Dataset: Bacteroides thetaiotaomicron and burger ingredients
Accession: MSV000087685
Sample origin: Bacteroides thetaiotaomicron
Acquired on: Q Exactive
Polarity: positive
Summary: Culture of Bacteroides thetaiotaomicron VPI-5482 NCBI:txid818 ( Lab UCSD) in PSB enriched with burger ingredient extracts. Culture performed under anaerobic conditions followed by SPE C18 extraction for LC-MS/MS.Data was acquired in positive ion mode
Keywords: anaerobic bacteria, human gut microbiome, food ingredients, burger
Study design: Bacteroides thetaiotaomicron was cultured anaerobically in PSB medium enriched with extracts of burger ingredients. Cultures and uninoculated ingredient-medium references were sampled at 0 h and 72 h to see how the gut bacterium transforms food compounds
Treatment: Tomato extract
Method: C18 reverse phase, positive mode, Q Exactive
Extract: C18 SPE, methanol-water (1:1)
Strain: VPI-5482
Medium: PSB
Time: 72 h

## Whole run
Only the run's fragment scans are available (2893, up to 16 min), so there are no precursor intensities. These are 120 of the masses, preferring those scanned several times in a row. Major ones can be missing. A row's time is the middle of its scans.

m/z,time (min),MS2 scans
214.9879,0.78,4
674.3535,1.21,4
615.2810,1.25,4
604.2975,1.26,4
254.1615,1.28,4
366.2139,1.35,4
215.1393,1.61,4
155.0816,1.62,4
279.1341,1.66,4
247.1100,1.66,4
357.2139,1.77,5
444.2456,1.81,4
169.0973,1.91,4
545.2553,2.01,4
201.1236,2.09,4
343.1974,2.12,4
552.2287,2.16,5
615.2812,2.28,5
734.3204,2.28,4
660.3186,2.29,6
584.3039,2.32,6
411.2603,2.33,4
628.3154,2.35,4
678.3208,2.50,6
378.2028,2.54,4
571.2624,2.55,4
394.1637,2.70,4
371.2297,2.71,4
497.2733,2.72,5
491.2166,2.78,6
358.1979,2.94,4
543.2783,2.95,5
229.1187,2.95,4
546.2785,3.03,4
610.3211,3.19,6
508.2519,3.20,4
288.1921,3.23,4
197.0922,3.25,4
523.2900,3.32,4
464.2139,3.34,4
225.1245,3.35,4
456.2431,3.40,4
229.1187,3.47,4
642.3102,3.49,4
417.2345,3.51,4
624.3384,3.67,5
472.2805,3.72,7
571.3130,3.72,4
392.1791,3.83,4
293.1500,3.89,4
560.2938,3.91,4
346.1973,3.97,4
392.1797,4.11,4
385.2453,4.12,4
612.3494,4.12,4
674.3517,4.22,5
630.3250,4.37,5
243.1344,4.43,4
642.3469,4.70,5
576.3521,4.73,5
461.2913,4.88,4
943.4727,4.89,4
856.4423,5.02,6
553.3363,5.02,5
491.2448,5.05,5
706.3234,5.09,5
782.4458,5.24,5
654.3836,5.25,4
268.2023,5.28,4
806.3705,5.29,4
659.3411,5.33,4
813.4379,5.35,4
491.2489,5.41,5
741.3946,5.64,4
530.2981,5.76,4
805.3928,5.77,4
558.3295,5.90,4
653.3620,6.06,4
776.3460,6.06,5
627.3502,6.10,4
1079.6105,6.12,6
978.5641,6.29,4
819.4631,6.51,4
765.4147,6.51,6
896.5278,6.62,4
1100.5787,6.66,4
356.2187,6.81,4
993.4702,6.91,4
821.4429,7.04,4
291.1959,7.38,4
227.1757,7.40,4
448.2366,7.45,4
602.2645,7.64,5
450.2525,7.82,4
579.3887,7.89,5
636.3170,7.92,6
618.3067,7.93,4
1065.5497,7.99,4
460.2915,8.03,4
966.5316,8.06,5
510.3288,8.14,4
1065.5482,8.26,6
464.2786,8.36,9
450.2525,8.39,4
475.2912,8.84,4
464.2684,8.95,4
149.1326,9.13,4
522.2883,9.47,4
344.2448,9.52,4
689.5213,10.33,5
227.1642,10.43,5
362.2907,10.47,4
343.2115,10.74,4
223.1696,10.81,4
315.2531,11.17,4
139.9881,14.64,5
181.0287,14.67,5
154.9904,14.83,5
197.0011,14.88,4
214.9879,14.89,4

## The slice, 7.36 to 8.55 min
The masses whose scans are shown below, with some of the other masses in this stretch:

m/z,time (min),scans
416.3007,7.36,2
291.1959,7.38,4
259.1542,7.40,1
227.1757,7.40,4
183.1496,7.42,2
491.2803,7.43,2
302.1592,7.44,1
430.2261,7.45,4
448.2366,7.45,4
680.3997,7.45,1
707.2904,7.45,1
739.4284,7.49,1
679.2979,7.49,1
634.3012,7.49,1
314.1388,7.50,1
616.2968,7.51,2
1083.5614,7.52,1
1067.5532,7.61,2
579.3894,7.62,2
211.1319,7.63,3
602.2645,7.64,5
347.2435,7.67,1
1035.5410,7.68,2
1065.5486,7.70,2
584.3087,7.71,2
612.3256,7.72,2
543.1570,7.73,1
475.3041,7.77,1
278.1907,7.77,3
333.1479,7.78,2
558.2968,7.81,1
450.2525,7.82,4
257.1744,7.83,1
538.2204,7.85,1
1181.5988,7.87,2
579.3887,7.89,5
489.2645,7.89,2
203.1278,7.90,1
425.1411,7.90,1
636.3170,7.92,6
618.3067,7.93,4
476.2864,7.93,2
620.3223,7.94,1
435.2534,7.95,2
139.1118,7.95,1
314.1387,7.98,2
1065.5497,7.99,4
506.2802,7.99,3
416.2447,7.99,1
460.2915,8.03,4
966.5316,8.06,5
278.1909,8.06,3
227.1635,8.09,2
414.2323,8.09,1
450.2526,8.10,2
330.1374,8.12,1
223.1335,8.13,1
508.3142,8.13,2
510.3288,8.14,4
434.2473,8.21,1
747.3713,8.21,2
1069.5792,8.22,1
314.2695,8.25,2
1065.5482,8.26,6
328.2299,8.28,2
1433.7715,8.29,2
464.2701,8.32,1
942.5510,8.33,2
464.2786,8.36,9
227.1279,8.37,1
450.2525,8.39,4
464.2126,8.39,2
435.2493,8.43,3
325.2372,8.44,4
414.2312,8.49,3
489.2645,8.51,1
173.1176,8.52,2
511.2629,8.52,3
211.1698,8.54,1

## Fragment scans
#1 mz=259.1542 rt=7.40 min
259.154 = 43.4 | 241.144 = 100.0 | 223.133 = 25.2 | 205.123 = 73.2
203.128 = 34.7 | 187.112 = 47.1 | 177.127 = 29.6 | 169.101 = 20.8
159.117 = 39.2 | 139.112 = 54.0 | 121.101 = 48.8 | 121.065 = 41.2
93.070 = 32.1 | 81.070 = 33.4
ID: Ion C13H23O5+, likely [M+H]+ of C13H22O5; structure open. (p = 0.96).
Structure candidates for C13H22O5 [M+H]+, most likely first: O=C(O)CCCCCCCCC(=O)CCC(=O)O (in silico), p=0.12 | 7-oxotridecanedioic acid, O=C(O)CCCCCC(=O)CCCCCC(=O)O, p=0.04 | not listed, p=0.84
Annotated peaks: 259.154 C13H23O5+ precursor | 241.144 C13H21O4+ loss of H2O | 223.133 C13H19O3+ loss of 2 H2O | 205.123 C13H17O2+ loss of 3 H2O | 203.128 C10H19O4+ loss of C3H4O | 187.112 C13H15O+ | 177.127 C12H17O+ | 169.101 C13H13+ | 159.117 C12H15+ | 139.112 C9H15O+ loss of C4H8O4 | 121.101 C9H13+ loss of C4H10O5 | 121.065 C8H9O+ | 93.070 C7H9+ loss of C6H14O5 | 81.070 C6H9+ loss of C7H14O5

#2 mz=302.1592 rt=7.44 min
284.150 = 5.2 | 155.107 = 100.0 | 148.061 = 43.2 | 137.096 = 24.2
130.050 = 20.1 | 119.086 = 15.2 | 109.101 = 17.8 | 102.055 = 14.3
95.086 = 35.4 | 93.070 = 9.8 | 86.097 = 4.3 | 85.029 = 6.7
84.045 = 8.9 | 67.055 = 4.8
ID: Ion C14H24NO6+, likely [M+H]+ of C14H23NO6; structure open. (p = 0.92).
Annotated peaks: 284.150 C14H22NO5+ loss of H2O | 155.107 C9H15O2+ loss of C5H9NO4 | 148.061 C5H10NO4+ loss of C9H14O2 | 137.096 C9H13O+ loss of C5H11NO5 | 130.050 C5H8NO3+ loss of C9H16O3 | 119.086 C9H11+ loss of C5H13NO6 | 109.101 C8H13+ loss of C6H11NO6 | 102.055 C4H8NO2+ | 95.086 C7H11+ | 93.070 C7H9+ | 86.097 C5H12N+ | 85.029 C4H5O2+ | 84.045 C4H6NO+ | 67.055 C5H7+

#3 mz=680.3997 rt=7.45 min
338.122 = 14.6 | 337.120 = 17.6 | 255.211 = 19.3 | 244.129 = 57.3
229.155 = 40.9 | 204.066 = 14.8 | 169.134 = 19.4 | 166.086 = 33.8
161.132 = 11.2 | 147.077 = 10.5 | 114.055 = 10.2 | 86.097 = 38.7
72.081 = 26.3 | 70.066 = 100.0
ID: Fragments with one fitting formula: 169.134 C9H17N2O+, 161.132 C12H17+, 147.077 C5H11N2O3+, 114.055 C5H8NO2+, 86.097 C5H12N+, 72.081 C4H10N+, 70.066 C4H8N+.

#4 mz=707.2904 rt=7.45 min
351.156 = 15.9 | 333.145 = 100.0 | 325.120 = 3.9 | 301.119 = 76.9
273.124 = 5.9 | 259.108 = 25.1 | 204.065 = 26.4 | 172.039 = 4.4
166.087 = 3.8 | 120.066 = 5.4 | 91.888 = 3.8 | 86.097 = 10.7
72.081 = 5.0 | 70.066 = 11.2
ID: Fragments with one fitting formula: 120.066 C4H10NO3+, 86.097 C5H12N+, 72.081 C4H10N+, 70.066 C4H8N+.

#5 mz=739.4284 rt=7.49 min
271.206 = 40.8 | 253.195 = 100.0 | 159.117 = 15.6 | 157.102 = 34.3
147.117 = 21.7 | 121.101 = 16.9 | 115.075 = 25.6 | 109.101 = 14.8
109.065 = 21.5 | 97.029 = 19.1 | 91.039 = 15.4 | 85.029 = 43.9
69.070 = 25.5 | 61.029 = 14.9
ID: Ion C39H63O13+, likely [M+H]+ of C39H62O13; structure open. (p = 0.86).
Structure candidates, most likely first: Melongoside F, CC1CCC2(OC1)OC1CC3C4CC=C5CC(OC6OC(CO)C(O)C(O)C6OC6OC(CO)C(O)C(O)C6O)CCC5(C)C4CCC3(C)C1C2C as [M+H]+, p=0.10 | Funkioside C, CC1CCC2(OC1)OC1CC3C4CC=C5CC(OC6OC(CO)C(OC7OC(CO)C(O)C(O)C7O)C(O)C6O)CCC5(C)C4CCC3(C)C1C2C as [M+H]+, p=0.05 | CC(CCC1(O)OC2CC3C4CC=C5CC(OC6OC(CO)C(O)C(O)C6O)CCC5(C)C4CCC3(C)C2C1C)COC1OC(CO)C(O)C(O)C1O as [M+H-H2O]+, p=0.05 | not listed, p=0.80
Annotated peaks: 271.206 C19H27O+ | 253.195 C19H25+ | 159.117 C12H15+ | 157.102 C12H13+ | 147.117 C11H15+ | 121.101 C9H13+ | 115.075 C6H11O2+ | 109.101 C8H13+ | 109.065 C7H9O+ | 97.029 C5H5O2+ | 91.039 C3H7O3+ | 85.029 C4H5O2+ | 69.070 C5H9+ | 61.029 C2H5O2+

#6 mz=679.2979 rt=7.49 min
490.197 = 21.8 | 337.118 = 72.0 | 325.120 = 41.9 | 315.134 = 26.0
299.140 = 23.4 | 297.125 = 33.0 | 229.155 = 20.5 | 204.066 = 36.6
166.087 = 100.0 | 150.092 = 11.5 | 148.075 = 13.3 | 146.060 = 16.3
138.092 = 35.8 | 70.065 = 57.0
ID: [M+H]+ of C35H42N4O10; a weak lead is Hv-NCC-1, COC(=O)C1C(=O)c2c([nH]c(Cc3[nH]c(C=O)c(C)c3CCO)c2C)C1c1[nH]c(CC2NC(=O)C(C(O)CO)=C2C)c(C)c1CCC(=O)O or something close to it. (p = 0.52). Likely class: Tetrapyrroles and derivatives.
Structure candidates for C35H42N4O10 [M+H]+, most likely first: Hv-NCC-1, COC(=O)C1C(=O)c2c([nH]c(Cc3[nH]c(C=O)c(C)c3CCO)c2C)C1c1[nH]c(CC2NC(=O)C(C(O)CO)=C2C)c(C)c1CCC(=O)O, p=0.34 | COC(=O)CCc1c(C2c3[nH]c(Cc4[nH]c(C=O)c(C)c4CCO)c(C)c3C(=O)C2C(=O)O)[nH]c(CC2NC(=O)C(C(O)CO)=C2C)c1C (in silico), p=0.03 | not listed, p=0.63
Annotated peaks: 490.197 C27H28N3O6+ loss of C8H15NO4 | 337.118 C19H17N2O4+ | 325.120 C18H17N2O4+ | 315.134 C17H19N2O4+ | 299.140 C17H19N2O3+ | 229.155 C11H21N2O3+ | 204.066 C11H10NO3+ | 166.087 C9H12NO2+ | 150.092 C9H12NO+ | 148.075 C9H10NO+ | 146.060 C9H8NO+ | 138.092 C8H12NO+ | 70.065 C4H8N+

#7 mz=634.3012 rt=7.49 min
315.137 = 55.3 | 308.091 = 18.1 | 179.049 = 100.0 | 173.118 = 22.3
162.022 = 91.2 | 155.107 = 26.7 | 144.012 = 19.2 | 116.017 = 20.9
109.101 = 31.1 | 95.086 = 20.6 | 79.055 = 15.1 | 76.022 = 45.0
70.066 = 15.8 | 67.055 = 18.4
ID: Best ion formula, uncertain: C28H48N3O11S+. (p = 0.74). Likely class: Carboxylic acids and derivatives.
Annotated peaks: 308.091 C10H18N3O6S+ | 173.118 C9H17O3+ | 162.022 C5H8NO3S+ | 155.107 C9H15O2+ | 144.012 C5H6NO2S+ | 116.017 C4H6NOS+ | 109.101 C8H13+ | 95.086 C7H11+ | 79.055 C6H7+ | 76.022 C2H6NS+ | 70.066 C4H8N+ | 67.055 C5H7+

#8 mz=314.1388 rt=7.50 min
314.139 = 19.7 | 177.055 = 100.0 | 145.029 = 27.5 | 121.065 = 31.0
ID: The ion is C18H20NO4+. (p = 1.00).
Annotated peaks: 314.139 C18H20NO4+ precursor | 177.055 C10H9O3+ loss of C8H11NO | 145.029 C9H5O2+ loss of C9H15NO2 | 121.065 C8H9O+ loss of C10H11NO3

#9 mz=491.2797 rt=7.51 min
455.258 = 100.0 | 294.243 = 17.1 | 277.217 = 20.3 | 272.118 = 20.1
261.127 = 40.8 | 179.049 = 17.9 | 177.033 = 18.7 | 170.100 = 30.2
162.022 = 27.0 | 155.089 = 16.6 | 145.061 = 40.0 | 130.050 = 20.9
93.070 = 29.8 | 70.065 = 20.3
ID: Candidate ion formulas, none certain: C23H43N2O7S+ 0.08. Mass differences fit 2 H2O to 455.258. Fragments with one fitting formula: 145.061 C5H9N2O3+, 130.050 C5H8NO3+, 93.070 C7H9+, 70.065 C4H8N+.

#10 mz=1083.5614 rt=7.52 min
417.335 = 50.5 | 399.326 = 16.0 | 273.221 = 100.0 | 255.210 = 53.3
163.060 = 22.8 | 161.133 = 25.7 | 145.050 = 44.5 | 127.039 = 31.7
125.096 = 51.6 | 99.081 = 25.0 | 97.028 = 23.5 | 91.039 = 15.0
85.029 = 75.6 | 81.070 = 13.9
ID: [M+H]+ of C51H86O24; a weak lead is CC(CCC1(O)OC2CC3C4CCC5CC(OC6OC(CO)C(OC7OC(CO)C(O)C(O)C7O)C(O)C6OC6OC(CO)C(O)C(O)C6O)CCC5(C)C4CCC3(C)C2C1C)COC1OC(CO)C(O)C(O)C1O or something close to it. (p = 0.52). Likely class: Steroids and steroid derivatives.
Structure candidates for C51H86O24 [M+H]+, most likely first: CC(CCC1(O)OC2CC3C4CCC5CC(OC6OC(CO)C(OC7OC(CO)C(O)C(O)C7O)C(O)C6OC6OC(CO)C(O)C(O)C6O)CCC5(C)C4CCC3(C)C2C1C)COC1OC(CO)C(O)C(O)C1O, p=0.14 | not listed, p=0.86
Annotated peaks: 399.326 C27H43O2+ | 273.221 C19H29O+ | 255.210 C19H27+ | 163.060 C6H11O5+ | 161.133 C12H17+ | 145.050 C6H9O4+ | 127.039 C6H7O3+ | 125.096 C8H13O+ | 99.081 C6H11O+ | 97.028 C5H5O2+ | 91.039 C3H7O3+ | 85.029 C4H5O2+ | 81.070 C6H9+

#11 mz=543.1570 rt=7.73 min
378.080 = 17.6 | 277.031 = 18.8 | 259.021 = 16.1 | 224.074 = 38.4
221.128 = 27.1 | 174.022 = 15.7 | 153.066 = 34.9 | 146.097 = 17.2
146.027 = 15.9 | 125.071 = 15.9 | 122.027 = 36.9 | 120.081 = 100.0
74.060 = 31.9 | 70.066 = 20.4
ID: Ion C22H31N4O8S2+, likely [M+H]+ of C22H30N4O8S2; structure open. (p = 0.74).
Annotated peaks: 224.074 C11H14NO2S+ | 221.128 C12H17N2O2+ | 174.022 C6H8NO3S+ | 153.066 C7H9N2O2+ | 146.097 C10H12N+ | 146.027 C5H8NO2S+ | 125.071 C6H9N2O+ | 122.027 C3H8NO2S+ | 120.081 C8H10N+ | 74.060 C3H8NO+ | 70.066 C4H8N+

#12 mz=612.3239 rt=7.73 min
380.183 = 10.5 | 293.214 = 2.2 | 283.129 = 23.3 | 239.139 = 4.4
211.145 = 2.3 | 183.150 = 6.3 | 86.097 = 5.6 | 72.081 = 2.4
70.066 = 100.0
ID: Fragments with one fitting formula: 86.097 C5H12N+, 70.066 C4H8N+.

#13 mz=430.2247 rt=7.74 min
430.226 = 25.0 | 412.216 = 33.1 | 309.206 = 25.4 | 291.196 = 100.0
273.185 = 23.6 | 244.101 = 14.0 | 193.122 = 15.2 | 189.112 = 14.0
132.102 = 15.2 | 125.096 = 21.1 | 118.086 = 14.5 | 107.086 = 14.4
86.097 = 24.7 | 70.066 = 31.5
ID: Ion C21H36NO6S+, likely [M+H]+ of C21H35NO6S; structure open. (p = 0.90).
Annotated peaks: 430.226 C21H36NO6S+ precursor | 412.216 C21H34NO5S+ loss of H2O | 309.206 C18H29O4+ loss of C3H7NO2S | 291.196 C18H27O3+ loss of C3H9NO3S | 273.185 C18H25O2+ | 244.101 C11H18NO3S+ loss of C10H18O3 | 193.122 C12H17O2+ | 189.112 C9H17O4+ | 132.102 C6H14NO2+ | 125.096 C8H13O+ | 118.086 C5H12NO2+ | 107.086 C8H11+ | 86.097 C5H12N+ | 70.066 C4H8N+

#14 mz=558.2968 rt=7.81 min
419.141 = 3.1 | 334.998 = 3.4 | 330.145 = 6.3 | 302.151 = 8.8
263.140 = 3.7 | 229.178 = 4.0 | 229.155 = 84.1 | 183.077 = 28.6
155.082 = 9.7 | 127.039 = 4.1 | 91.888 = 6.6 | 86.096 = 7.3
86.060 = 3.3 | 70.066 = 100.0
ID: Candidate ion formulas, none certain: C33H40N3O5+ 0.41. Fragments with one fitting formula: 155.082 C7H11N2O2+, 86.096 C5H12N+, 70.066 C4H8N+.

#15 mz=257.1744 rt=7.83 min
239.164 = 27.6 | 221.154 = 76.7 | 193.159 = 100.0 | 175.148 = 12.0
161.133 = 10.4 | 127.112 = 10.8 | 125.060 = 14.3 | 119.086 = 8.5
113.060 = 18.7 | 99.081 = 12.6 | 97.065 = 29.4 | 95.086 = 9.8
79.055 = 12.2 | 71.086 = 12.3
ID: The ion is C14H25O4+. (p = 1.00).
Annotated peaks: 239.164 C14H23O3+ loss of H2O | 221.154 C14H21O2+ loss of 2 H2O | 193.159 C13H21O+ loss of CH2O2 + H2O | 175.148 C13H19+ | 161.133 C12H17+ | 127.112 C8H15O+ loss of C6H10O3 | 125.060 C7H9O2+ loss of C7H16O2 | 119.086 C9H11+ | 113.060 C6H9O2+ loss of C8H16O2 | 99.081 C6H11O+ loss of C8H14O3 | 97.065 C6H9O+ loss of C8H16O3 | 95.086 C7H11+ loss of C7H14O4 | 79.055 C6H7+ loss of C8H18O4 | 71.086 C5H11+ loss of C9H14O4

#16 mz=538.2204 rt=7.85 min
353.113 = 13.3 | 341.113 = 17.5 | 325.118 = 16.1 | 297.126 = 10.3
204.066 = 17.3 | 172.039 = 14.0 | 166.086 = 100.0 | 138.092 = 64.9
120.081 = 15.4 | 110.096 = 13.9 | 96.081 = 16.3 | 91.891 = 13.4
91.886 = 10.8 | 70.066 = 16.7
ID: Ion C28H32N3O8+, likely [M+H]+ of C28H31N3O8; structure open. (p = 0.89).
Annotated peaks: 353.113 C19H17N2O5+ loss of C9H15NO3 | 341.113 C18H17N2O5+ loss of C10H15NO3 | 325.118 C18H17N2O4+ | 297.126 C20H15N3+• | 204.066 C11H10NO3+ | 172.039 C10H6NO2+ | 166.086 C9H12NO2+ | 138.092 C8H12NO+ | 120.081 C8H10N+ | 110.096 C7H12N+ | 96.081 C6H10N+ | 70.066 C4H8N+

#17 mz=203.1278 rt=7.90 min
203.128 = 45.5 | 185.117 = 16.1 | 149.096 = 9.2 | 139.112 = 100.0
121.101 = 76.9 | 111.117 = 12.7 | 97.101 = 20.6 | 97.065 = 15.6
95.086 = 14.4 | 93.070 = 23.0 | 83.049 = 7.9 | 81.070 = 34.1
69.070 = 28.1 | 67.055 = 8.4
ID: Neutral formula C10H18O4 ([M+H]+); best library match Sebacic acid, SMILES O=C(O)CCCCCCCCC(=O)O. Isomers are not excluded.
Annotated peaks: 203.128 C10H19O4+ precursor | 149.096 C10H13O+ loss of 3 H2O | 139.112 C9H15O+ loss of CH2O2 + H2O | 121.101 C9H13+ | 111.117 C8H15+ loss of C2H4O4 | 97.101 C7H13+ loss of C3H6O4 | 97.065 C6H9O+ loss of C4H10O3 | 95.086 C7H11+ loss of C3H8O4 | 93.070 C7H9+ | 83.049 C5H7O+ loss of C5H12O3 | 81.070 C6H9+ loss of C4H10O4 | 69.070 C5H9+ loss of C5H10O4 | 67.055 C5H7+ loss of C5H12O4

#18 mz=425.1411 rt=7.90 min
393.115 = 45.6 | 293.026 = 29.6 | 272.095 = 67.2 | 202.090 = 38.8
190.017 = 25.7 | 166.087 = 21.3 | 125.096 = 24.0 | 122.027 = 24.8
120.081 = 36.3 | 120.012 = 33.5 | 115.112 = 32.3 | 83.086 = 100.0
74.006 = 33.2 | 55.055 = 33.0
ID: Ion C16H29N2O7S2+, likely [M+H]+ of C16H28N2O7S2; structure open. (p = 0.97). Likely class: Carboxylic acids and derivatives.
Annotated peaks: 393.115 C15H25N2O6S2+ loss of CH4O | 293.026 C9H13N2O5S2+ loss of C7H16O2 | 272.095 C12H18NO4S+ loss of C4H11NO3S | 202.090 C9H16NO2S+ | 190.017 C6H8NO4S+ | 166.087 C9H12NO2+ | 125.096 C8H13O+ | 122.027 C3H8NO2S+ | 120.081 C8H10N+ | 120.012 C3H6NO2S+ | 115.112 C7H15O+ | 83.086 C6H11+ | 74.006 C2H4NS+ | 55.055 C4H7+

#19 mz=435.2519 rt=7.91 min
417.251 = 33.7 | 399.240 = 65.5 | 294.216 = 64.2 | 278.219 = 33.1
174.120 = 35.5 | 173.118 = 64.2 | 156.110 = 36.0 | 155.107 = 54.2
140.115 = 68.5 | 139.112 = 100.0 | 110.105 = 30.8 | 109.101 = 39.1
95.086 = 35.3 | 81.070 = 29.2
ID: Fragments with one fitting formula: 173.118 C9H17O3+, 155.107 C9H15O2+, 139.112 C9H15O+, 109.101 C8H13+, 95.086 C7H11+, 81.070 C6H9+.

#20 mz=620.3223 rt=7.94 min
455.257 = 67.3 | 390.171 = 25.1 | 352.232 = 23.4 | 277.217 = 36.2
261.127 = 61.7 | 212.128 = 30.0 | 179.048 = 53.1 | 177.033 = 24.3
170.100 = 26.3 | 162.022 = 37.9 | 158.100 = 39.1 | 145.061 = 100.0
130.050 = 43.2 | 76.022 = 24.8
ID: Fragments with one fitting formula: 145.061 C5H9N2O3+, 130.050 C5H8NO3+.

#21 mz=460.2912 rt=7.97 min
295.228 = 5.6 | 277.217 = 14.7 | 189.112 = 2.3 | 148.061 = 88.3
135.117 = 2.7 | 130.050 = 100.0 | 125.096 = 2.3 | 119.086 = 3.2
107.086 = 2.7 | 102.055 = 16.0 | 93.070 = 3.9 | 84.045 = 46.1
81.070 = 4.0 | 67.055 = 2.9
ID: Ion C23H42NO8+, likely [M+H]+ of C23H41NO8; structure open. (p = 0.95). Likely class: Carboxylic acids and derivatives.
Annotated peaks: 295.228 C18H31O3+ loss of C5H11NO5 | 277.217 C18H29O2+ loss of C5H13NO6 | 148.061 C5H10NO4+ | 130.050 C5H8NO3+ | 102.055 C4H8NO2+ | 84.045 C4H6NO+

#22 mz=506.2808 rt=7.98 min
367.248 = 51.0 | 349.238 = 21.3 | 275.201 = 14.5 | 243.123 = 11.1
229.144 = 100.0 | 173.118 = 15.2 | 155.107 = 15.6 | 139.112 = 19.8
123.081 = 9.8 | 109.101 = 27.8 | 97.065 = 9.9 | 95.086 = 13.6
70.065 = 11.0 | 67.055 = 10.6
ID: Candidate ion formulas, none certain: C24H46NO6P2+ 0.10. Fragments with one fitting formula: 173.118 C9H17O3+, 155.107 C9H15O2+, 139.112 C9H15O+, 123.081 C8H11O+, 109.101 C8H13+, 97.065 C6H9O+, 95.086 C7H11+, 70.065 C4H8N+, 67.055 C5H7+.

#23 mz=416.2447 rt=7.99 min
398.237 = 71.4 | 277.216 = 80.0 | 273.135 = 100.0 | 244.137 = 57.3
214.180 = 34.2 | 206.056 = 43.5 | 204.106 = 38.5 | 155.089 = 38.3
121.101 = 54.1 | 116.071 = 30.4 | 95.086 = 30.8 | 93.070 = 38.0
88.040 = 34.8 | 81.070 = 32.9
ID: Fragments with one fitting formula: 121.101 C9H13+, 116.071 C5H10NO2+, 95.086 C7H11+, 93.070 C7H9+, 88.040 C3H6NO2+, 81.070 C6H9+.

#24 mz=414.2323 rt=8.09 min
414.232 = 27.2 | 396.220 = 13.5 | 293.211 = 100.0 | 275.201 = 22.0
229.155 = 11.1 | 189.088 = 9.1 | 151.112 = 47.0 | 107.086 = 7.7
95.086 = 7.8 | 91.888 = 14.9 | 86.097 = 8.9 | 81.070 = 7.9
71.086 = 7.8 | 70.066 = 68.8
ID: Candidate ion formulas, none certain: C21H36NO5S+ 0.66. Top candidate: [M+H]+ of C21H35NO5S. Under C21H36NO5S+: assigned ions: 396.220 C21H34NO4S+, 293.211 C18H29O3+, 275.201 C18H27O2+, 151.112 C10H15O+, 107.086 C8H11+, 95.086 C7H11+, 86.097 C5H12N+, 81.070 C6H9+, 71.086 C5H11+, 70.066 C4H8N+.

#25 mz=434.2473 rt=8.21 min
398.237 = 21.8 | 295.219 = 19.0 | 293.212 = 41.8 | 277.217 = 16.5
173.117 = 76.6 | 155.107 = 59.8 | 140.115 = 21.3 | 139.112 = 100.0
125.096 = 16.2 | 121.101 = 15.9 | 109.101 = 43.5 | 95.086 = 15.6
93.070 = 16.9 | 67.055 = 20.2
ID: Candidate ion formulas, none certain: C23H36N3O3S+ 0.34. Fragments with one fitting formula: 173.117 C9H17O3+, 155.107 C9H15O2+, 139.112 C9H15O+, 125.096 C8H13O+, 121.101 C9H13+, 109.101 C8H13+, 95.086 C7H11+, 93.070 C7H9+, 67.055 C5H7+.

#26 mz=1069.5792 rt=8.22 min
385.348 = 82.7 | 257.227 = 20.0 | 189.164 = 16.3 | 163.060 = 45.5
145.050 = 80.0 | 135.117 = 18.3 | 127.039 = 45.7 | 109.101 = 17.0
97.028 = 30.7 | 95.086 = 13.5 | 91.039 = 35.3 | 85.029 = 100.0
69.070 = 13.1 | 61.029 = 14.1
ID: Ion C51H89O23+, likely [M+H]+ of C51H88O23; structure open. (p = 0.90). Likely class: Steroids and steroid derivatives.
Annotated peaks: 385.348 C27H45O+ | 257.227 C19H29+ | 189.164 C14H21+ | 163.060 C6H11O5+ | 145.050 C6H9O4+ | 135.117 C10H15+ | 127.039 C6H7O3+ | 109.101 C8H13+ | 97.028 C5H5O2+ | 95.086 C7H11+ | 91.039 C3H7O3+ | 85.029 C4H5O2+ | 69.070 C5H9+ | 61.029 C2H5O2+

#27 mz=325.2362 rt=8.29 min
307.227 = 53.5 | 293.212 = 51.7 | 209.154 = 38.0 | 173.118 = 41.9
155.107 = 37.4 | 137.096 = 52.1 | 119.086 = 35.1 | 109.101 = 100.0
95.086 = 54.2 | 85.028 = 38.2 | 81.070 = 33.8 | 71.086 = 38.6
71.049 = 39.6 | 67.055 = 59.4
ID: Mass differences fit H2O to 307.227. Fragments with one fitting formula: 173.118 C9H17O3+, 155.107 C9H15O2+, 137.096 C9H13O+, 119.086 C9H11+, 109.101 C8H13+, 95.086 C7H11+, 85.028 C4H5O2+, 81.070 C6H9+, 71.086 C5H11+, 71.049 C4H7O+, 67.055 C5H7+.

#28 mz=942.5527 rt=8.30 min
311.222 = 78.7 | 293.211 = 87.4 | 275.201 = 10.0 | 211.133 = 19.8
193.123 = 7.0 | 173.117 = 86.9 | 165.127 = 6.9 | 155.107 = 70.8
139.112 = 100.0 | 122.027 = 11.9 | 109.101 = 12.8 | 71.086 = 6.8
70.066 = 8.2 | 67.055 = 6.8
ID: Fragments with one fitting formula: 173.117 C9H17O3+, 165.127 C11H17O+, 155.107 C9H15O2+, 139.112 C9H15O+, 109.101 C8H13+, 71.086 C5H11+, 70.066 C4H8N+, 67.055 C5H7+.

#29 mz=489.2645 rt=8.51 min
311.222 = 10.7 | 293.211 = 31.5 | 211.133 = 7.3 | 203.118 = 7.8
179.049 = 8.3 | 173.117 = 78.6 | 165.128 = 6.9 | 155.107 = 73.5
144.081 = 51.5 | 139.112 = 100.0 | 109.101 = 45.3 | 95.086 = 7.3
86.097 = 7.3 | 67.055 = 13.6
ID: Fragments with one fitting formula: 173.117 C9H17O3+, 165.128 C11H17O+, 155.107 C9H15O2+, 144.081 C10H10N+, 139.112 C9H15O+, 109.101 C8H13+, 95.086 C7H11+, 86.097 C5H12N+, 67.055 C5H7+.

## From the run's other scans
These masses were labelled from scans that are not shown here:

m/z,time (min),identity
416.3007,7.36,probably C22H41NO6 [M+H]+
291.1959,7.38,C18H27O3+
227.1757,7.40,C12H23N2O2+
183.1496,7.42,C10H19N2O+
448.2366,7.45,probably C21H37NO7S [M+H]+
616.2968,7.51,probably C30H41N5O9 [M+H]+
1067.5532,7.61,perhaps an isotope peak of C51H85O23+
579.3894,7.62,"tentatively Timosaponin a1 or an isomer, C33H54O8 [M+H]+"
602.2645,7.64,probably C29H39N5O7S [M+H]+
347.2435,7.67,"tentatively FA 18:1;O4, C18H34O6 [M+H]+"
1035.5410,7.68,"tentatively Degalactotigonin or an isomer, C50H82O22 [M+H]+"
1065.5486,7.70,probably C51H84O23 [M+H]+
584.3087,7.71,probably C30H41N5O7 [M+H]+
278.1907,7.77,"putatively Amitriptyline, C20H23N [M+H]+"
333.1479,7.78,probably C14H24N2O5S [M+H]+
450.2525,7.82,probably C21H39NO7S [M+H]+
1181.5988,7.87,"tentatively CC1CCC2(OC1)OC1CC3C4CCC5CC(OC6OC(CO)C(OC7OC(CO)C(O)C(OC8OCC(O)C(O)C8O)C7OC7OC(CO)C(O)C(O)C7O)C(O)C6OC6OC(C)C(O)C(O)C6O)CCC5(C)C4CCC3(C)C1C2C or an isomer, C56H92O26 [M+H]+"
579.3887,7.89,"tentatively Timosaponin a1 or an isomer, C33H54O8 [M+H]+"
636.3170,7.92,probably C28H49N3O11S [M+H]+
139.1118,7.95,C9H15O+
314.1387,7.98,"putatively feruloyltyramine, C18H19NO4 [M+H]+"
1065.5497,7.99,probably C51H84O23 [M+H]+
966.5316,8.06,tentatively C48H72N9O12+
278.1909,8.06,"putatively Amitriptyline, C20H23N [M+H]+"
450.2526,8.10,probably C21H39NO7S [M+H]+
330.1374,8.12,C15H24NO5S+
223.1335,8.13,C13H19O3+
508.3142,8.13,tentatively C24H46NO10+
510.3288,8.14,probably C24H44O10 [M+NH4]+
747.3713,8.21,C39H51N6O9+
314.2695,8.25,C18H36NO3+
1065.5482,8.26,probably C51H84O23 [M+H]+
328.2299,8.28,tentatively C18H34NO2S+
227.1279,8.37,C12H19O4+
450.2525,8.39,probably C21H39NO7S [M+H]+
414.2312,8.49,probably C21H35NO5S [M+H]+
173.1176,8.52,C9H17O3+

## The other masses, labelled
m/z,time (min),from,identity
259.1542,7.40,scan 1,probably C13H22O5 [M+H]+
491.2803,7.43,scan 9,unlabelled
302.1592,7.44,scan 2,probably C14H23NO6 [M+H]+
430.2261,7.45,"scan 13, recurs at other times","probably C21H35NO6S [M+H]+ (perhaps background, or a peak's tail)"
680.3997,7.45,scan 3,unlabelled
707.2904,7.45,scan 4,unlabelled
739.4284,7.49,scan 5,probably C39H62O13 [M+H]+
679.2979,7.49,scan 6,"tentatively Hv-NCC-1 or an isomer, C35H42N4O10 [M+H]+"
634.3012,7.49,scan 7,tentatively C28H48N3O11S+
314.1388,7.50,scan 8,C18H20NO4+
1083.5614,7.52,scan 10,"tentatively CC(CCC1(O)OC2CC3C4CCC5CC(OC6OC(CO)C(OC7OC(CO)C(O)C(O)C7O)C(O)C6OC6OC(CO)C(O)C(O)C6O)CCC5(C)C4CCC3(C)C2C1C)COC1OC(CO)C(O)C(O)C1O or an isomer, C51H86O24 [M+H]+"
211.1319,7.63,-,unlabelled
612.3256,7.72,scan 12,unlabelled
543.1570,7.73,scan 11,probably C22H30N4O8S2 [M+H]+
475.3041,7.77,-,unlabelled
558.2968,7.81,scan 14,unlabelled
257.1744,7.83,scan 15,C14H25O4+
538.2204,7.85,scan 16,probably C28H31N3O8 [M+H]+
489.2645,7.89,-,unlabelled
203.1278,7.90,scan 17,"putatively Sebacic acid, C10H18O4 [M+H]+"
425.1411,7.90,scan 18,probably C16H28N2O7S2 [M+H]+
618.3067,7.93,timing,probably [M+H-H2O]+ of the molecule that gives 636.3170 (C28H49N3O11S)
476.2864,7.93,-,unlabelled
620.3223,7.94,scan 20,unlabelled
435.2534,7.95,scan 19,unlabelled
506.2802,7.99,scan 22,unlabelled
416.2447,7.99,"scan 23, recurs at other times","unlabelled (perhaps background, or a peak's tail)"
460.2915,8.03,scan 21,probably C23H41NO8 [M+H]+
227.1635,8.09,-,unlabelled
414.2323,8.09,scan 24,unlabelled
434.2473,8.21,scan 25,unlabelled
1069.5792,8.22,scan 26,probably C51H88O23 [M+H]+
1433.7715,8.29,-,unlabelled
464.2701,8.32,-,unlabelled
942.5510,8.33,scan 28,unlabelled
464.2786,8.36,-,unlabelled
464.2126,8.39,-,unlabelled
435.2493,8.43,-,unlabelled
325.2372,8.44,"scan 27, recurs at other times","unlabelled (perhaps background, or a peak's tail)"
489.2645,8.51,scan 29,unlabelled
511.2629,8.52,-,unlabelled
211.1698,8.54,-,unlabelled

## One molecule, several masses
- At 7.92 min, 2 masses probably come from one molecule, C28H49N3O11S: 636.3170 [M+H]+ and 618.3067 [M+H-H2O]+.